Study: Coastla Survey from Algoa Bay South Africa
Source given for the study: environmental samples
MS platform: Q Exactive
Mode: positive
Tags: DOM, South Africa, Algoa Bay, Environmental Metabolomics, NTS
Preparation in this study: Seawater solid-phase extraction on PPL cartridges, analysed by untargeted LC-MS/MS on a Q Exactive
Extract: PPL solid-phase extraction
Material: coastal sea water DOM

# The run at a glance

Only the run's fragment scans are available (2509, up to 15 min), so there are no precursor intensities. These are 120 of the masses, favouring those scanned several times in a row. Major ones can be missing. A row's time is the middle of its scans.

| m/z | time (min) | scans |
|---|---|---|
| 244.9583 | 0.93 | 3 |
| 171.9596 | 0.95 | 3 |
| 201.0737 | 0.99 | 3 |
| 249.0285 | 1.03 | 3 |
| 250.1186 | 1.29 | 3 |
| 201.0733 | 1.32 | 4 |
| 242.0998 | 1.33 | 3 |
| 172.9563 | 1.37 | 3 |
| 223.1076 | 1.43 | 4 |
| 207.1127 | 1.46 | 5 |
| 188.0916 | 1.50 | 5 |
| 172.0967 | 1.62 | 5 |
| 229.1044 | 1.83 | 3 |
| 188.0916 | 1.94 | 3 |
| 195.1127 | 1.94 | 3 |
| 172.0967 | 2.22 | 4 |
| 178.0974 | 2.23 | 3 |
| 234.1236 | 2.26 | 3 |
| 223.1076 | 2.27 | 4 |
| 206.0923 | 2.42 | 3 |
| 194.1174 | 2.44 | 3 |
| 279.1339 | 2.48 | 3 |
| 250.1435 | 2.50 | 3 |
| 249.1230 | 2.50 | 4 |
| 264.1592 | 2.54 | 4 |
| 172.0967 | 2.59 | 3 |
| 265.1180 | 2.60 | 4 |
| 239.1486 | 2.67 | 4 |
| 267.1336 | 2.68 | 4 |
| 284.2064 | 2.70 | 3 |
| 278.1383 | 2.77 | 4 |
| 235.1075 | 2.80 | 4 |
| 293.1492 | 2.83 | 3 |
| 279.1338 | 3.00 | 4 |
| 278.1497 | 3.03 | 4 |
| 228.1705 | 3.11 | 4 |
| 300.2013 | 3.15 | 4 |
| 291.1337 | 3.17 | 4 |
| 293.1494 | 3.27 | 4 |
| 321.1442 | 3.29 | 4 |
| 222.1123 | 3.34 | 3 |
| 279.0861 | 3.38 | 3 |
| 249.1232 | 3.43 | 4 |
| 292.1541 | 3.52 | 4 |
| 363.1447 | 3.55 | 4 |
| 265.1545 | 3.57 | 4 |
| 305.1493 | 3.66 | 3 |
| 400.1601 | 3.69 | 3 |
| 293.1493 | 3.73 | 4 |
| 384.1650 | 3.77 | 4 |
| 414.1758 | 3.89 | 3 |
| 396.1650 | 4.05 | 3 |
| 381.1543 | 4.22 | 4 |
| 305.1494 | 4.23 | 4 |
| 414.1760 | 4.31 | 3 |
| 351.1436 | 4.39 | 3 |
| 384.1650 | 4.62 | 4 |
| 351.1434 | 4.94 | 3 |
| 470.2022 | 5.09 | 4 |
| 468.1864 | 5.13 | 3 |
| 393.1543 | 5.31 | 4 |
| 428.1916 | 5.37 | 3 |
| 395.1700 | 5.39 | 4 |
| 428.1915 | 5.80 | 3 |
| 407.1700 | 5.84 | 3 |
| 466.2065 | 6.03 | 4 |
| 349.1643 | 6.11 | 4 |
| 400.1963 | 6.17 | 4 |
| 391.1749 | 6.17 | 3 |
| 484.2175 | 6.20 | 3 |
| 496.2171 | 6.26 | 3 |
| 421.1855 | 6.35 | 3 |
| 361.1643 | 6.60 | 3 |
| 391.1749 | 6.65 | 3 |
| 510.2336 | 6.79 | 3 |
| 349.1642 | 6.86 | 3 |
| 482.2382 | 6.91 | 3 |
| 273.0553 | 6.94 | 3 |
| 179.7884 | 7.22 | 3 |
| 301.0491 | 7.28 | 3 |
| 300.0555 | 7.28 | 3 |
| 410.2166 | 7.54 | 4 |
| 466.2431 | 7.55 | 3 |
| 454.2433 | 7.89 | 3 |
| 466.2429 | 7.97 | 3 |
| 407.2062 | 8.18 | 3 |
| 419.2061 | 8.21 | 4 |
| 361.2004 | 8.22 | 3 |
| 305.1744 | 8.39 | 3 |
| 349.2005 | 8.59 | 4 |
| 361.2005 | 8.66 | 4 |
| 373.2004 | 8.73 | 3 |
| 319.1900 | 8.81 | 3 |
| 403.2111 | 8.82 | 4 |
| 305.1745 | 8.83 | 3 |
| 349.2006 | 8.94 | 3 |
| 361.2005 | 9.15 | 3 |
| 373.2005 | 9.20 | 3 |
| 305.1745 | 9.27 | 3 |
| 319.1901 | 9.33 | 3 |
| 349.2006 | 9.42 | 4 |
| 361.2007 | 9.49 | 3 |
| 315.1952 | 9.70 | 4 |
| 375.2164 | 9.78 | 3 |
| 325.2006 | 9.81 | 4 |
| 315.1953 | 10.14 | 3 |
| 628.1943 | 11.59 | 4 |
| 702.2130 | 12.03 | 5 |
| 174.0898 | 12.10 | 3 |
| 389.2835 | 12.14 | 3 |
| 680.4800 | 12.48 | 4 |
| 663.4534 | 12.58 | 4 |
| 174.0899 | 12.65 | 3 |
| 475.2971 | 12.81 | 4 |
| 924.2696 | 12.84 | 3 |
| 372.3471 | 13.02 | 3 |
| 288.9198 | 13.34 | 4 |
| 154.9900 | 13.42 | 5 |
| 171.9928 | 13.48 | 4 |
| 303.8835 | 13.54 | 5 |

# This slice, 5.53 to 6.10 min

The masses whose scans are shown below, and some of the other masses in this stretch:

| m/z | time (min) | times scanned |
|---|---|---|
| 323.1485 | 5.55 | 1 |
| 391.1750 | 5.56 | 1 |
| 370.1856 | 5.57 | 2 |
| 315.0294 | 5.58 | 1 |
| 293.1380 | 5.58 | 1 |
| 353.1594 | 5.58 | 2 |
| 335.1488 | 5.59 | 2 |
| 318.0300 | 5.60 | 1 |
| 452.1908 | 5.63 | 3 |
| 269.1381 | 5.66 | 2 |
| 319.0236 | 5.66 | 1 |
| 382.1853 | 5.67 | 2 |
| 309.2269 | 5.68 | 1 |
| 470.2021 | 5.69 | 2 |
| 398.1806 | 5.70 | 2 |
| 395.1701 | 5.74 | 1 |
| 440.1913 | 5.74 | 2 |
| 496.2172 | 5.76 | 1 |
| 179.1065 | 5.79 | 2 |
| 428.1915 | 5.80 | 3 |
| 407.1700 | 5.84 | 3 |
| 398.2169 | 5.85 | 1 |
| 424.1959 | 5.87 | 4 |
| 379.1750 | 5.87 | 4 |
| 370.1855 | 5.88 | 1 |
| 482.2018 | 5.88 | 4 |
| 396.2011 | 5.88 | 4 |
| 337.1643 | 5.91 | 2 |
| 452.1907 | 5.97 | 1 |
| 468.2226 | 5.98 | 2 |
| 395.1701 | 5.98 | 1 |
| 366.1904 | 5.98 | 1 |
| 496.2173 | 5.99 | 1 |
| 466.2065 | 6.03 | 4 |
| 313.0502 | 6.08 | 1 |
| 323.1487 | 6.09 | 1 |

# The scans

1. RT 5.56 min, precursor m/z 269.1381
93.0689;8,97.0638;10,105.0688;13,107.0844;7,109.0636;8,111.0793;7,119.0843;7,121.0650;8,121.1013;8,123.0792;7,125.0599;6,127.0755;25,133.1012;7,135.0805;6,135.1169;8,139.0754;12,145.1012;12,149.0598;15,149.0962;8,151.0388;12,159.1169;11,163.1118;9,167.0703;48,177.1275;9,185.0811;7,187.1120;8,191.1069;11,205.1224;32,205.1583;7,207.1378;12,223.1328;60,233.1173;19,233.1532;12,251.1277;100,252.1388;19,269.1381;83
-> C14H21O5+; most likely C14H20O5 as [M+H]+. No structure assigned. (p = 0.86).
Fragment ions:
121.0650 C8H9O+ loss of C6H12O4
125.0599 C7H9O2+ loss of C7H12O3
127.0755 C7H11O2+ loss of C7H10O3
135.1169 C10H15+ loss of C4H6O5
139.0754 C8H11O2+ loss of C6H10O3
149.0598 C9H9O2+ loss of C5H12O3
151.0388 C8H7O3+ loss of C6H14O2
163.1118 C11H15O+ loss of C3H6O4
167.0703 C9H11O3+ loss of C5H10O2
177.1275 C12H17O+ loss of C2H4O4
185.0811 C9H13O4+ loss of C5H8O
187.1120 C13H15O+
191.1069 C12H15O2+ loss of C2H6O3
205.1224 C13H17O2+ loss of CH2O2 + H2O
207.1378 C13H19O2+ loss of CH2O3
223.1328 C13H19O3+ loss of CH2O2
233.1173 C14H17O3+ loss of 2 H2O
251.1277 C14H19O4+ loss of H2O
269.1381 precursor

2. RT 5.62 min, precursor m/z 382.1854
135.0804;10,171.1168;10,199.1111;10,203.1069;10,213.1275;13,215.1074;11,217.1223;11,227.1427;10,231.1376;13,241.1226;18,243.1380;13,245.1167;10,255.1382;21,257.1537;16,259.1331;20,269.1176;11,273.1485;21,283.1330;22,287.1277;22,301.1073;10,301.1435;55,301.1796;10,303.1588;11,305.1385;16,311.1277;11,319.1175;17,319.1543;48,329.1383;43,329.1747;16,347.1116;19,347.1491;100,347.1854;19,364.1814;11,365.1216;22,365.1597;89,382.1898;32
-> C19H28NO7+; most likely C19H24O7 as [M+NH4]+. No structure assigned. (p = 0.96).
Fragment ions:
171.1168 C13H15+
199.1111 C14H15O+ loss of C5H13NO6
203.1069 C13H15O2+ loss of C6H13NO5
213.1275 C15H17O+ loss of C4H11NO6
215.1074 C14H15O2+ loss of C5H13NO5
217.1223 C14H17O2+ loss of C5H11NO5
227.1427 C16H19O+ loss of C3H9NO6
231.1376 C15H19O2+ loss of C4H9NO5
241.1226 C16H17O2+
243.1380 C16H19O2+ loss of C3H9NO5
245.1167 C15H17O3+ loss of C4H11NO4
255.1382 C17H19O2+
257.1537 C17H21O2+ loss of C2H7NO5
259.1331 C16H19O3+ loss of C3H9NO4
269.1176 C17H17O3+
273.1485 C17H21O3+ loss of C2H7NO4
283.1330 C18H19O3+
287.1277 C17H19O4+
301.1073 C17H17O5+
301.1435 C18H21O4+
303.1588 C18H23O4+ loss of CH5NO3
305.1385 C17H21O5+ loss of C2H7NO2
311.1277 C19H19O4+
319.1175 C17H19O6+
319.1543 C18H23O5+ loss of CH5NO2
329.1383 C19H21O5+ loss of 2 H2O + NH3
347.1491 C19H23O6+ loss of H2O + NH3
365.1597 C19H25O7+ loss of NH3
382.1898 precursor

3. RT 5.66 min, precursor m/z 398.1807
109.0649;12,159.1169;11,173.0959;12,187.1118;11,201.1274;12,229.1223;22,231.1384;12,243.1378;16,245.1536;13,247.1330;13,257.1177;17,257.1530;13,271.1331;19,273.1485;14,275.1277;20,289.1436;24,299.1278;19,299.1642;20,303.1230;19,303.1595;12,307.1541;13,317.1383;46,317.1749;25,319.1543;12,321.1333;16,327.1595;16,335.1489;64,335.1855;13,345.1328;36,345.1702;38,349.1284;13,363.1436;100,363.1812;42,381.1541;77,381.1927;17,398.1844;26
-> C19H28NO8+; most likely C19H24O8 as [M+NH4]+. No structure assigned. (p = 0.95).
Fragment ions:
109.0649 C7H9O+
187.1118 C13H15O+
201.1274 C14H17O+ loss of C5H11NO7
229.1223 C15H17O2+ loss of C4H11NO6
231.1384 C15H19O2+ loss of C4H9NO6
243.1378 C16H19O2+ loss of C3H9NO6
245.1536 C16H21O2+ loss of C3H7NO6
247.1330 C15H19O3+ loss of C4H9NO5
257.1177 C16H17O3+
257.1530 C17H21O2+ loss of C2H7NO6
271.1331 C17H19O3+
273.1485 C17H21O3+ loss of C2H7NO5
275.1277 C16H19O4+ loss of C3H9NO4
289.1436 C17H21O4+ loss of C2H7NO4
299.1278 C18H19O4+
303.1230 C17H19O5+
303.1595 C18H23O4+ loss of CH5NO4
307.1541 C17H23O5+ loss of C2H5NO3
317.1383 C18H21O5+
319.1543 C18H23O5+ loss of CH5NO3
321.1333 C17H21O6+ loss of C2H7NO2
335.1489 C18H23O6+ loss of CH5NO2
345.1328 C19H21O6+ loss of 2 H2O + NH3
349.1284 C18H21O7+
363.1436 C19H23O7+ loss of H2O + NH3
381.1541 C19H25O8+ loss of NH3
398.1844 precursor

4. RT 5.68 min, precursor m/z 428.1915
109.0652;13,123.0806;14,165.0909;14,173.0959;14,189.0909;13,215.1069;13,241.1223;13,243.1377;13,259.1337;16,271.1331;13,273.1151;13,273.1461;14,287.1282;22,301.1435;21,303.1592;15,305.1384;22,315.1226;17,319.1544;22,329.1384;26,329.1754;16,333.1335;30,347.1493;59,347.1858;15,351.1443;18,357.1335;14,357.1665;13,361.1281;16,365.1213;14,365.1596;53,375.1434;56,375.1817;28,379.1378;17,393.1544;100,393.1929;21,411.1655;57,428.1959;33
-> C20H30NO9+; most likely C20H26O9 as [M+NH4]+. No structure assigned. (p = 0.95).
Fragment ions:
109.0652 C7H9O+
165.0909 C10H13O2+
189.0909 C12H13O2+
215.1069 C14H15O2+
243.1377 C16H19O2+ loss of C4H11NO7
259.1337 C16H19O3+ loss of C4H11NO6
271.1331 C17H19O3+
287.1282 C17H19O4+
301.1435 C18H21O4+
303.1592 C18H23O4+ loss of C2H7NO5
305.1384 C17H21O5+ loss of C3H9NO4
315.1226 C18H19O5+
319.1544 C18H23O5+ loss of C2H7NO4
329.1384 C19H21O5+
333.1335 C18H21O6+
347.1493 C19H23O6+
351.1443 C18H23O7+ loss of C2H7NO2
357.1335 C20H21O6+
361.1281 C19H21O7+
365.1596 C19H25O7+ loss of CH5NO2
375.1434 C20H23O7+ loss of 2 H2O + NH3
393.1544 C20H25O8+ loss of H2O + NH3
411.1655 C20H27O9+ loss of NH3
428.1959 precursor

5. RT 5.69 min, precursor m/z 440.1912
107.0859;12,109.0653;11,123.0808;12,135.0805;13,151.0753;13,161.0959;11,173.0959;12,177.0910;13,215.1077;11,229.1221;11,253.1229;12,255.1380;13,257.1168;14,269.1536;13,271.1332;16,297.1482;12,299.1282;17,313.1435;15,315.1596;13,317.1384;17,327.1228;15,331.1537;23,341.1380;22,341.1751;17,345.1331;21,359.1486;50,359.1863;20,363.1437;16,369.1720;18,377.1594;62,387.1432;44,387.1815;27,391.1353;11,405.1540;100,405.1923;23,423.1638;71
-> C21H30NO9+; most likely C21H26O9 as [M+NH4]+. No structure assigned. (p = 0.96).
Fragment ions:
107.0859 C8H11+
109.0653 C7H9O+
151.0753 C9H11O2+
177.0910 C11H13O2+
215.1077 C14H15O2+
229.1221 C15H17O2+
255.1380 C17H19O2+ loss of C4H11NO7
257.1168 C16H17O3+ loss of C5H13NO6
269.1536 C18H21O2+ loss of C3H9NO7
271.1332 C17H19O3+ loss of C4H11NO6
297.1482 C19H21O3+
299.1282 C18H19O4+
313.1435 C19H21O4+
315.1596 C19H23O4+ loss of C2H7NO5
317.1384 C18H21O5+ loss of C3H9NO4
327.1228 C19H19O5+
331.1537 C19H23O5+ loss of C2H7NO4
341.1380 C20H21O5+
345.1331 C19H21O6+
359.1486 C20H23O6+
363.1437 C19H23O7+ loss of C2H7NO2
377.1594 C20H25O7+ loss of CH5NO2
387.1432 C21H23O7+ loss of 2 H2O + NH3
405.1540 C21H25O8+ loss of H2O + NH3

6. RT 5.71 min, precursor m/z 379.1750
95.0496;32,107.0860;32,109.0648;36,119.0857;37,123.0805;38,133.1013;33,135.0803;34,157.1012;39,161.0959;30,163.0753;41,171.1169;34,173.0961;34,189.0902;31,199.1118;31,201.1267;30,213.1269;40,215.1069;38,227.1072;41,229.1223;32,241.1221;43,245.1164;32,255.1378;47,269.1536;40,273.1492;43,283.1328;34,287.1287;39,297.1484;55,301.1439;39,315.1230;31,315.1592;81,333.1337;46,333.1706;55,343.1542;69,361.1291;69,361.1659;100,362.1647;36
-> C20H27O7+; most likely C20H26O7 as [M+H]+. No structure assigned. (p = 0.96).
Fragment ions:
95.0496 C6H7O+
107.0860 C8H11+
109.0648 C7H9O+
119.0857 C9H11+
163.0753 C10H11O2+
171.1169 C13H15+
189.0902 C12H13O2+ loss of C8H14O5
199.1118 C14H15O+ loss of C6H12O6
201.1267 C14H17O+ loss of C6H10O6
213.1269 C15H17O+ loss of C5H10O6
215.1069 C14H15O2+ loss of C6H12O5
227.1072 C15H15O2+ loss of C5H12O5
229.1223 C15H17O2+ loss of C5H10O5
241.1221 C16H17O2+ loss of C4H10O5
255.1378 C17H19O2+ loss of C3H8O5
269.1536 C18H21O2+ loss of C2H6O5
273.1492 C17H21O3+ loss of C3H6O4
283.1328 C18H19O3+
287.1287 C17H19O4+ loss of C3H8O3
297.1484 C19H21O3+
301.1439 C18H21O4+ loss of C2H6O3
315.1230 C18H19O5+
315.1592 C19H23O4+ loss of CH2O2 + H2O
333.1337 C18H21O6+ loss of C2H6O
333.1706 C19H25O5+ loss of CH2O2
343.1542 C20H23O5+ loss of 2 H2O
361.1659 C20H25O6+ loss of H2O

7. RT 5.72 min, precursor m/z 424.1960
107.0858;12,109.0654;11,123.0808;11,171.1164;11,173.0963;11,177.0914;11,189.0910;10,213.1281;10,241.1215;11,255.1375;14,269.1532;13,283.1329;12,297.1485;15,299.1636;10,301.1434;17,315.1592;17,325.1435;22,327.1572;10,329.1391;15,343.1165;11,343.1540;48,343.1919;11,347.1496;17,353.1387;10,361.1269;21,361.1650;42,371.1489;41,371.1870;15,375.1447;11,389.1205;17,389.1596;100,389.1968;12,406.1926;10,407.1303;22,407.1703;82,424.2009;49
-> C21H30NO8+; most likely C21H26O8 as [M+NH4]+. No structure assigned. (p = 0.93).
Fragment ions:
107.0858 C8H11+
109.0654 C7H9O+
171.1164 C13H15+
177.0914 C11H13O2+
189.0910 C12H13O2+
213.1281 C15H17O+
255.1375 C17H19O2+ loss of C4H11NO6
269.1532 C18H21O2+ loss of C3H9NO6
283.1329 C18H19O3+
297.1485 C19H21O3+
299.1636 C19H23O3+ loss of C2H7NO5
301.1434 C18H21O4+ loss of C3H9NO4
315.1592 C19H23O4+ loss of C2H7NO4
325.1435 C20H21O4+
329.1391 C19H21O5+
343.1540 C20H23O5+
347.1496 C19H23O6+ loss of C2H7NO2
353.1387 C21H21O5+
361.1650 C20H25O6+ loss of CH5NO2
371.1489 C21H23O6+ loss of 2 H2O + NH3
375.1447 C20H23O7+
389.1596 C21H25O7+ loss of H2O + NH3
407.1703 C21H27O8+ loss of NH3
424.2009 precursor

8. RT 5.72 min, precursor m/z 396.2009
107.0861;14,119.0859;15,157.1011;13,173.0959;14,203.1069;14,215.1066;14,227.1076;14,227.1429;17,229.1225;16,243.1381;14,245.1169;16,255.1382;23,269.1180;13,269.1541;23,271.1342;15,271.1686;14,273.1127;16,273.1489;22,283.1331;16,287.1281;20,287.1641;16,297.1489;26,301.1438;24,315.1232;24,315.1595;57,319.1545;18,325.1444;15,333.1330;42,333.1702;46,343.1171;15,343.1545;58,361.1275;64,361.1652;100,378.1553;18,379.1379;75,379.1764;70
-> C20H30NO7+; most likely C20H26O7 as [M+NH4]+. No structure assigned. (p = 0.98).
Fragment ions:
107.0861 C8H11+
119.0859 C9H11+
203.1069 C13H15O2+ loss of C7H15NO5
215.1066 C14H15O2+ loss of C6H15NO5
227.1429 C16H19O+ loss of C4H11NO6
229.1225 C15H17O2+ loss of C5H13NO5
243.1381 C16H19O2+ loss of C4H11NO5
245.1169 C15H17O3+ loss of C5H13NO4
255.1382 C17H19O2+
269.1180 C17H17O3+
269.1541 C18H21O2+
271.1686 C18H23O2+ loss of C2H7NO5
273.1489 C17H21O3+ loss of C3H9NO4
283.1331 C18H19O3+
287.1281 C17H19O4+
287.1641 C18H23O3+ loss of C2H7NO4
297.1489 C19H21O3+
301.1438 C18H21O4+
315.1232 C18H19O5+
315.1595 C19H23O4+
319.1545 C18H23O5+ loss of C2H7NO2
325.1444 C20H21O4+
333.1330 C18H21O6+
333.1702 C19H25O5+ loss of CH5NO2
343.1545 C20H23O5+ loss of 2 H2O + NH3
361.1652 C20H25O6+ loss of H2O + NH3
379.1764 C20H27O7+ loss of NH3

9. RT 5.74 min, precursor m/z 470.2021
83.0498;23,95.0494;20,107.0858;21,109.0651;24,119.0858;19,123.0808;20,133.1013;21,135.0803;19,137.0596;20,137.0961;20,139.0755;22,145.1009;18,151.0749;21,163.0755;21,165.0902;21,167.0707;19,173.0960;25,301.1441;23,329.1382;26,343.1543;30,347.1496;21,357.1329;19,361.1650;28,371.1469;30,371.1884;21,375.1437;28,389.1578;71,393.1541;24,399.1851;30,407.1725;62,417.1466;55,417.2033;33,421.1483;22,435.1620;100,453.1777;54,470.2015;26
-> C22H32NO10+; most likely C22H28O10 as [M+NH4]+. No structure assigned. (p = 0.95).
Fragment ions:
83.0498 C5H7O+
95.0494 C6H7O+
107.0858 C8H11+
109.0651 C7H9O+
119.0858 C9H11+
137.0596 C8H9O2+
137.0961 C9H13O+
139.0755 C8H11O2+
151.0749 C9H11O2+
163.0755 C10H11O2+
165.0902 C10H13O2+
167.0707 C9H11O3+
301.1441 C18H21O4+ loss of C4H11NO6
329.1382 C19H21O5+
343.1543 C20H23O5+
347.1496 C19H23O6+ loss of C3H9NO4
357.1329 C20H21O6+
361.1650 C20H25O6+ loss of C2H7NO4
375.1437 C20H23O7+
393.1541 C20H25O8+ loss of C2H7NO2
470.2015 precursor

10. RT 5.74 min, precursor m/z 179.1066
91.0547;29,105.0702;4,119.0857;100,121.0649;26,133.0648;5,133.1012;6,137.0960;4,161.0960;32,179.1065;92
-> Ion formula C11H15O2+; adduct and structure open. (p = 1.00).
Fragment ions:
91.0547 C7H7+ loss of C4H8O2
119.0857 C9H11+ loss of C2H4O2
121.0649 C8H9O+ loss of C3H6O
133.0648 C9H9O+ loss of C2H6O
137.0960 C9H13O+ loss of C2H2O
179.1065 precursor

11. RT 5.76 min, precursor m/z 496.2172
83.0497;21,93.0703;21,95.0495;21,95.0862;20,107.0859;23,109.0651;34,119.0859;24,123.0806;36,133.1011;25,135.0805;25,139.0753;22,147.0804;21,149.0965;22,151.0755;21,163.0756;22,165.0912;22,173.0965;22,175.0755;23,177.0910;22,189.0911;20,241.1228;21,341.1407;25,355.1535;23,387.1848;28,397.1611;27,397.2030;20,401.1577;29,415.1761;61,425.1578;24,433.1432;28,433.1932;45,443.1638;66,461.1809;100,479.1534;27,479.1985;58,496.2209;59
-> C24H34NO10+; most likely C24H30O10 as [M+NH4]+. No structure assigned. (p = 0.94).
Fragment ions:
83.0497 C5H7O+
93.0703 C7H9+
95.0495 C6H7O+
95.0862 C7H11+
107.0859 C8H11+
109.0651 C7H9O+
119.0859 C9H11+
139.0753 C8H11O2+
147.0804 C10H11O+
151.0755 C9H11O2+
163.0756 C10H11O2+
165.0912 C10H13O2+
175.0755 C11H11O2+
177.0910 C11H13O2+
189.0911 C12H13O2+
241.1228 C16H17O2+
355.1535 C21H23O5+
415.1761 C23H27O7+
461.1809 C24H29O9+ loss of H2O + NH3
496.2209 precursor

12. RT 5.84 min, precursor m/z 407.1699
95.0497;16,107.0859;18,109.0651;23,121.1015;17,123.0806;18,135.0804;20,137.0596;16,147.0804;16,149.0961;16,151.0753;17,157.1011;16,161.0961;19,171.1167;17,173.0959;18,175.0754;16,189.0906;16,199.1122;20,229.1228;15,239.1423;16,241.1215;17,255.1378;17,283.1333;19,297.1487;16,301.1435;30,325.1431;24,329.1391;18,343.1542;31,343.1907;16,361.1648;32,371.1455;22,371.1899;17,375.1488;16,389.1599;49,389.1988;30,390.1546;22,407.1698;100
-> Ion formula C21H27O8+; adduct and structure open. (p = 1.00). Likely class: Prenol lipids.
Fragment ions:
95.0497 C6H7O+
107.0859 C8H11+
109.0651 C7H9O+
137.0596 C8H9O2+
147.0804 C10H11O+
151.0753 C9H11O2+
171.1167 C13H15+
175.0754 C11H11O2+
189.0906 C12H13O2+
199.1122 C14H15O+
229.1228 C15H17O2+ loss of C6H10O6
239.1423 C17H19O+ loss of C4H8O7
255.1378 C17H19O2+ loss of C4H8O6
283.1333 C18H19O3+ loss of C3H8O5
297.1487 C19H21O3+ loss of C2H6O5
301.1435 C18H21O4+ loss of C3H6O4
325.1431 C20H21O4+
329.1391 C19H21O5+ loss of C2H6O3
343.1542 C20H23O5+ loss of CH2O2 + H2O
361.1648 C20H25O6+ loss of CH2O2
389.1599 C21H25O7+ loss of H2O
407.1698 precursor

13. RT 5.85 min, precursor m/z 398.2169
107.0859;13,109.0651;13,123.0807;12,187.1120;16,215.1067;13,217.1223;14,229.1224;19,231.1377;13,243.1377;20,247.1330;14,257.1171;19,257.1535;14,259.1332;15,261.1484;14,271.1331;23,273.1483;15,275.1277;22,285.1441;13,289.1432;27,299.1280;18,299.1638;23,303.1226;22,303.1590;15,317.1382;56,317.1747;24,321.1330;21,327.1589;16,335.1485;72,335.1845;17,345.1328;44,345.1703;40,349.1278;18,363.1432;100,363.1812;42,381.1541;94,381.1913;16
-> C20H32NO7+; most likely C20H28O7 as [M+NH4]+. No structure assigned. (p = 0.96).
Fragment ions:
107.0859 C8H11+
109.0651 C7H9O+
187.1120 C13H15O+
215.1067 C14H15O2+
217.1223 C14H17O2+ loss of C6H15NO5
231.1377 C15H19O2+ loss of C5H13NO5
247.1330 C15H19O3+ loss of C5H13NO4
257.1535 C17H21O2+
261.1484 C16H21O3+ loss of C4H11NO4
271.1331 C17H19O3+
273.1483 C17H21O3+
289.1432 C17H21O4+
299.1280 C18H19O4+
299.1638 C19H23O3+
303.1226 C17H19O5+
303.1590 C18H23O4+
317.1382 C18H21O5+
317.1747 C19H25O4+
321.1330 C17H21O6+
327.1589 C20H23O4+
335.1485 C18H23O6+
345.1703 C20H25O5+ loss of 2 H2O + NH3
363.1812 C20H27O6+ loss of H2O + NH3
381.1913 C20H29O7+ loss of NH3

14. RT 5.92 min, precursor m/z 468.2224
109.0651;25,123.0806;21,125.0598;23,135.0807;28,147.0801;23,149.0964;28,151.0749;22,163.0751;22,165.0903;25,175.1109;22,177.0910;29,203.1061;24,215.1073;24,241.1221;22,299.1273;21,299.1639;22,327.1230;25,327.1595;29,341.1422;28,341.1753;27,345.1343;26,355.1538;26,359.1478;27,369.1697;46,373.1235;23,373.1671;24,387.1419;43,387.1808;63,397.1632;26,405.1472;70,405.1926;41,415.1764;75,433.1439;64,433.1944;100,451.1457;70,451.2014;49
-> C23H34NO9+; most likely C23H30O9 as [M+NH4]+. No structure assigned. (p = 0.94).
Fragment ions:
109.0651 C7H9O+
125.0598 C7H9O2+
147.0801 C10H11O+
151.0749 C9H11O2+
163.0751 C10H11O2+
165.0903 C10H13O2+
175.1109 C12H15O+
177.0910 C11H13O2+
203.1061 C13H15O2+
215.1073 C14H15O2+
241.1221 C16H17O2+
299.1639 C19H23O3+ loss of C4H11NO6
327.1595 C20H23O4+
341.1753 C21H25O4+
355.1538 C21H23O5+
369.1697 C22H25O5+
387.1808 C22H27O6+
415.1764 C23H27O7+ loss of 2 H2O + NH3

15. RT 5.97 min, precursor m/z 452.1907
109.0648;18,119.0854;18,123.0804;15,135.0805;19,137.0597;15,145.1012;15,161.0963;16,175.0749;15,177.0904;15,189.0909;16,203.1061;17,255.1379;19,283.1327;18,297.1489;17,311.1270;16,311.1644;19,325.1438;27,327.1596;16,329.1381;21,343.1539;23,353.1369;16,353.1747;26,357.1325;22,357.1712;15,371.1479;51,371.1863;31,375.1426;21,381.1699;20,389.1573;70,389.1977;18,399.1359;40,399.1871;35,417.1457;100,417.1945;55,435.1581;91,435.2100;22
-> C22H30NO9+; most likely C22H26O9 as [M+NH4]+. No structure assigned.

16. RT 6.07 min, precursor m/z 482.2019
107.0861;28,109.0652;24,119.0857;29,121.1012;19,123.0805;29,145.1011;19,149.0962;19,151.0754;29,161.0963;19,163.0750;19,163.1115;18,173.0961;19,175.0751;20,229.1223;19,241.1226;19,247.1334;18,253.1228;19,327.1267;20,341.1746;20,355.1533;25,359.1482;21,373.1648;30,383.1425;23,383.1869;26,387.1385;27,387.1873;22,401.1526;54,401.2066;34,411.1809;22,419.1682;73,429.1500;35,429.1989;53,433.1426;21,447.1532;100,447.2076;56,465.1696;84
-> Ion formula C23H32NO10+; adduct and structure open. (p = 0.91).
Fragment ions:
107.0861 C8H11+
109.0652 C7H9O+
119.0857 C9H11+
151.0754 C9H11O2+
163.0750 C10H11O2+
163.1115 C11H15O+
175.0751 C11H11O2+
229.1223 C15H17O2+
241.1226 C16H17O2+
247.1334 C15H19O3+
253.1228 C17H17O2+
341.1746 C21H25O4+ loss of C2H7NO6
355.1533 C21H23O5+
359.1482 C20H23O6+ loss of C3H9NO4
373.1648 C21H25O6+ loss of C2H7NO4
429.1989 C20H31NO9+•

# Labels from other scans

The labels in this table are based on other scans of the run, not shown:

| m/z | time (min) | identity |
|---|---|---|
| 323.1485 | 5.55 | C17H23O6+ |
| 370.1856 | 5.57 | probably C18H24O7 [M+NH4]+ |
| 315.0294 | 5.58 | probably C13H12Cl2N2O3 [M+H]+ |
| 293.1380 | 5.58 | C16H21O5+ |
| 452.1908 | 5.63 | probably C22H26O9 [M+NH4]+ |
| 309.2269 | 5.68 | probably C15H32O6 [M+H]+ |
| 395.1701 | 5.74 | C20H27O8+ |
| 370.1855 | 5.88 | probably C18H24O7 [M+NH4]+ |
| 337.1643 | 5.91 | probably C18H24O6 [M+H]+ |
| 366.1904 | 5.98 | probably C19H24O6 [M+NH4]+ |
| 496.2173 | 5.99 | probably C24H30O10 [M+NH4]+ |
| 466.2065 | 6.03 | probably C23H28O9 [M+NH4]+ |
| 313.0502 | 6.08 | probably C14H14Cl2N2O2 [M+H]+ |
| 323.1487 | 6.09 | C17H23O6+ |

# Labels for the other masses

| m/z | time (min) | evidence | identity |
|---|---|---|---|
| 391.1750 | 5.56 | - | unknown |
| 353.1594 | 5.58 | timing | probably [M+H]+ of the molecule that gives 370.1856 (C18H24O7) |
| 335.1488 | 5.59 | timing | probably [M+H-H2O]+ of the molecule that gives 370.1856 (C18H24O7) |
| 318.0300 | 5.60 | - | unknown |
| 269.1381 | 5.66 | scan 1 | probably C14H20O5 [M+H]+ |
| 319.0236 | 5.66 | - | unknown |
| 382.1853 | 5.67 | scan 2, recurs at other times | probably C19H24O7 [M+NH4]+ (perhaps background, or a peak's tail) |
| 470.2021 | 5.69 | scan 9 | probably C22H28O10 [M+NH4]+ |
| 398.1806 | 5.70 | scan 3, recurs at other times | probably C19H24O8 [M+NH4]+ (perhaps background, or a peak's tail) |
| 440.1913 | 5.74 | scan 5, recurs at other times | probably C21H26O9 [M+NH4]+ (perhaps background, or a peak's tail) |
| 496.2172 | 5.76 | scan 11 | probably C24H30O10 [M+NH4]+ |
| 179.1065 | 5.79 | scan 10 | C11H15O2+ |
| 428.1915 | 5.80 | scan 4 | probably C20H26O9 [M+NH4]+ |
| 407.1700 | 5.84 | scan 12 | C21H27O8+ |
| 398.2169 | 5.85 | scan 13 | probably C20H28O7 [M+NH4]+ |
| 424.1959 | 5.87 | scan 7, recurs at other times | probably C21H26O8 [M+NH4]+ (perhaps background, or a peak's tail) |
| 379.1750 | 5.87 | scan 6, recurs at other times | probably C20H26O7 [M+H]+ (perhaps background, or a peak's tail) |
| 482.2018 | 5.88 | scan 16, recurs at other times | C23H32NO10+ (perhaps background, or a peak's tail) |
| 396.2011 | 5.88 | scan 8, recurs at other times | probably C20H26O7 [M+NH4]+ (perhaps background, or a peak's tail) |
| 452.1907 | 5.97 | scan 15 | probably C22H26O9 [M+NH4]+ |
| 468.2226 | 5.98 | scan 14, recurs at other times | probably C23H30O9 [M+NH4]+ (perhaps background, or a peak's tail) |
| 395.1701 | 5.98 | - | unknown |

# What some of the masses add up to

- At 5.57 min, 3 masses probably come from one molecule, C18H24O7: 370.1856 [M+NH4]+, 353.1594 [M+H]+ and 335.1488 [M+H-H2O]+.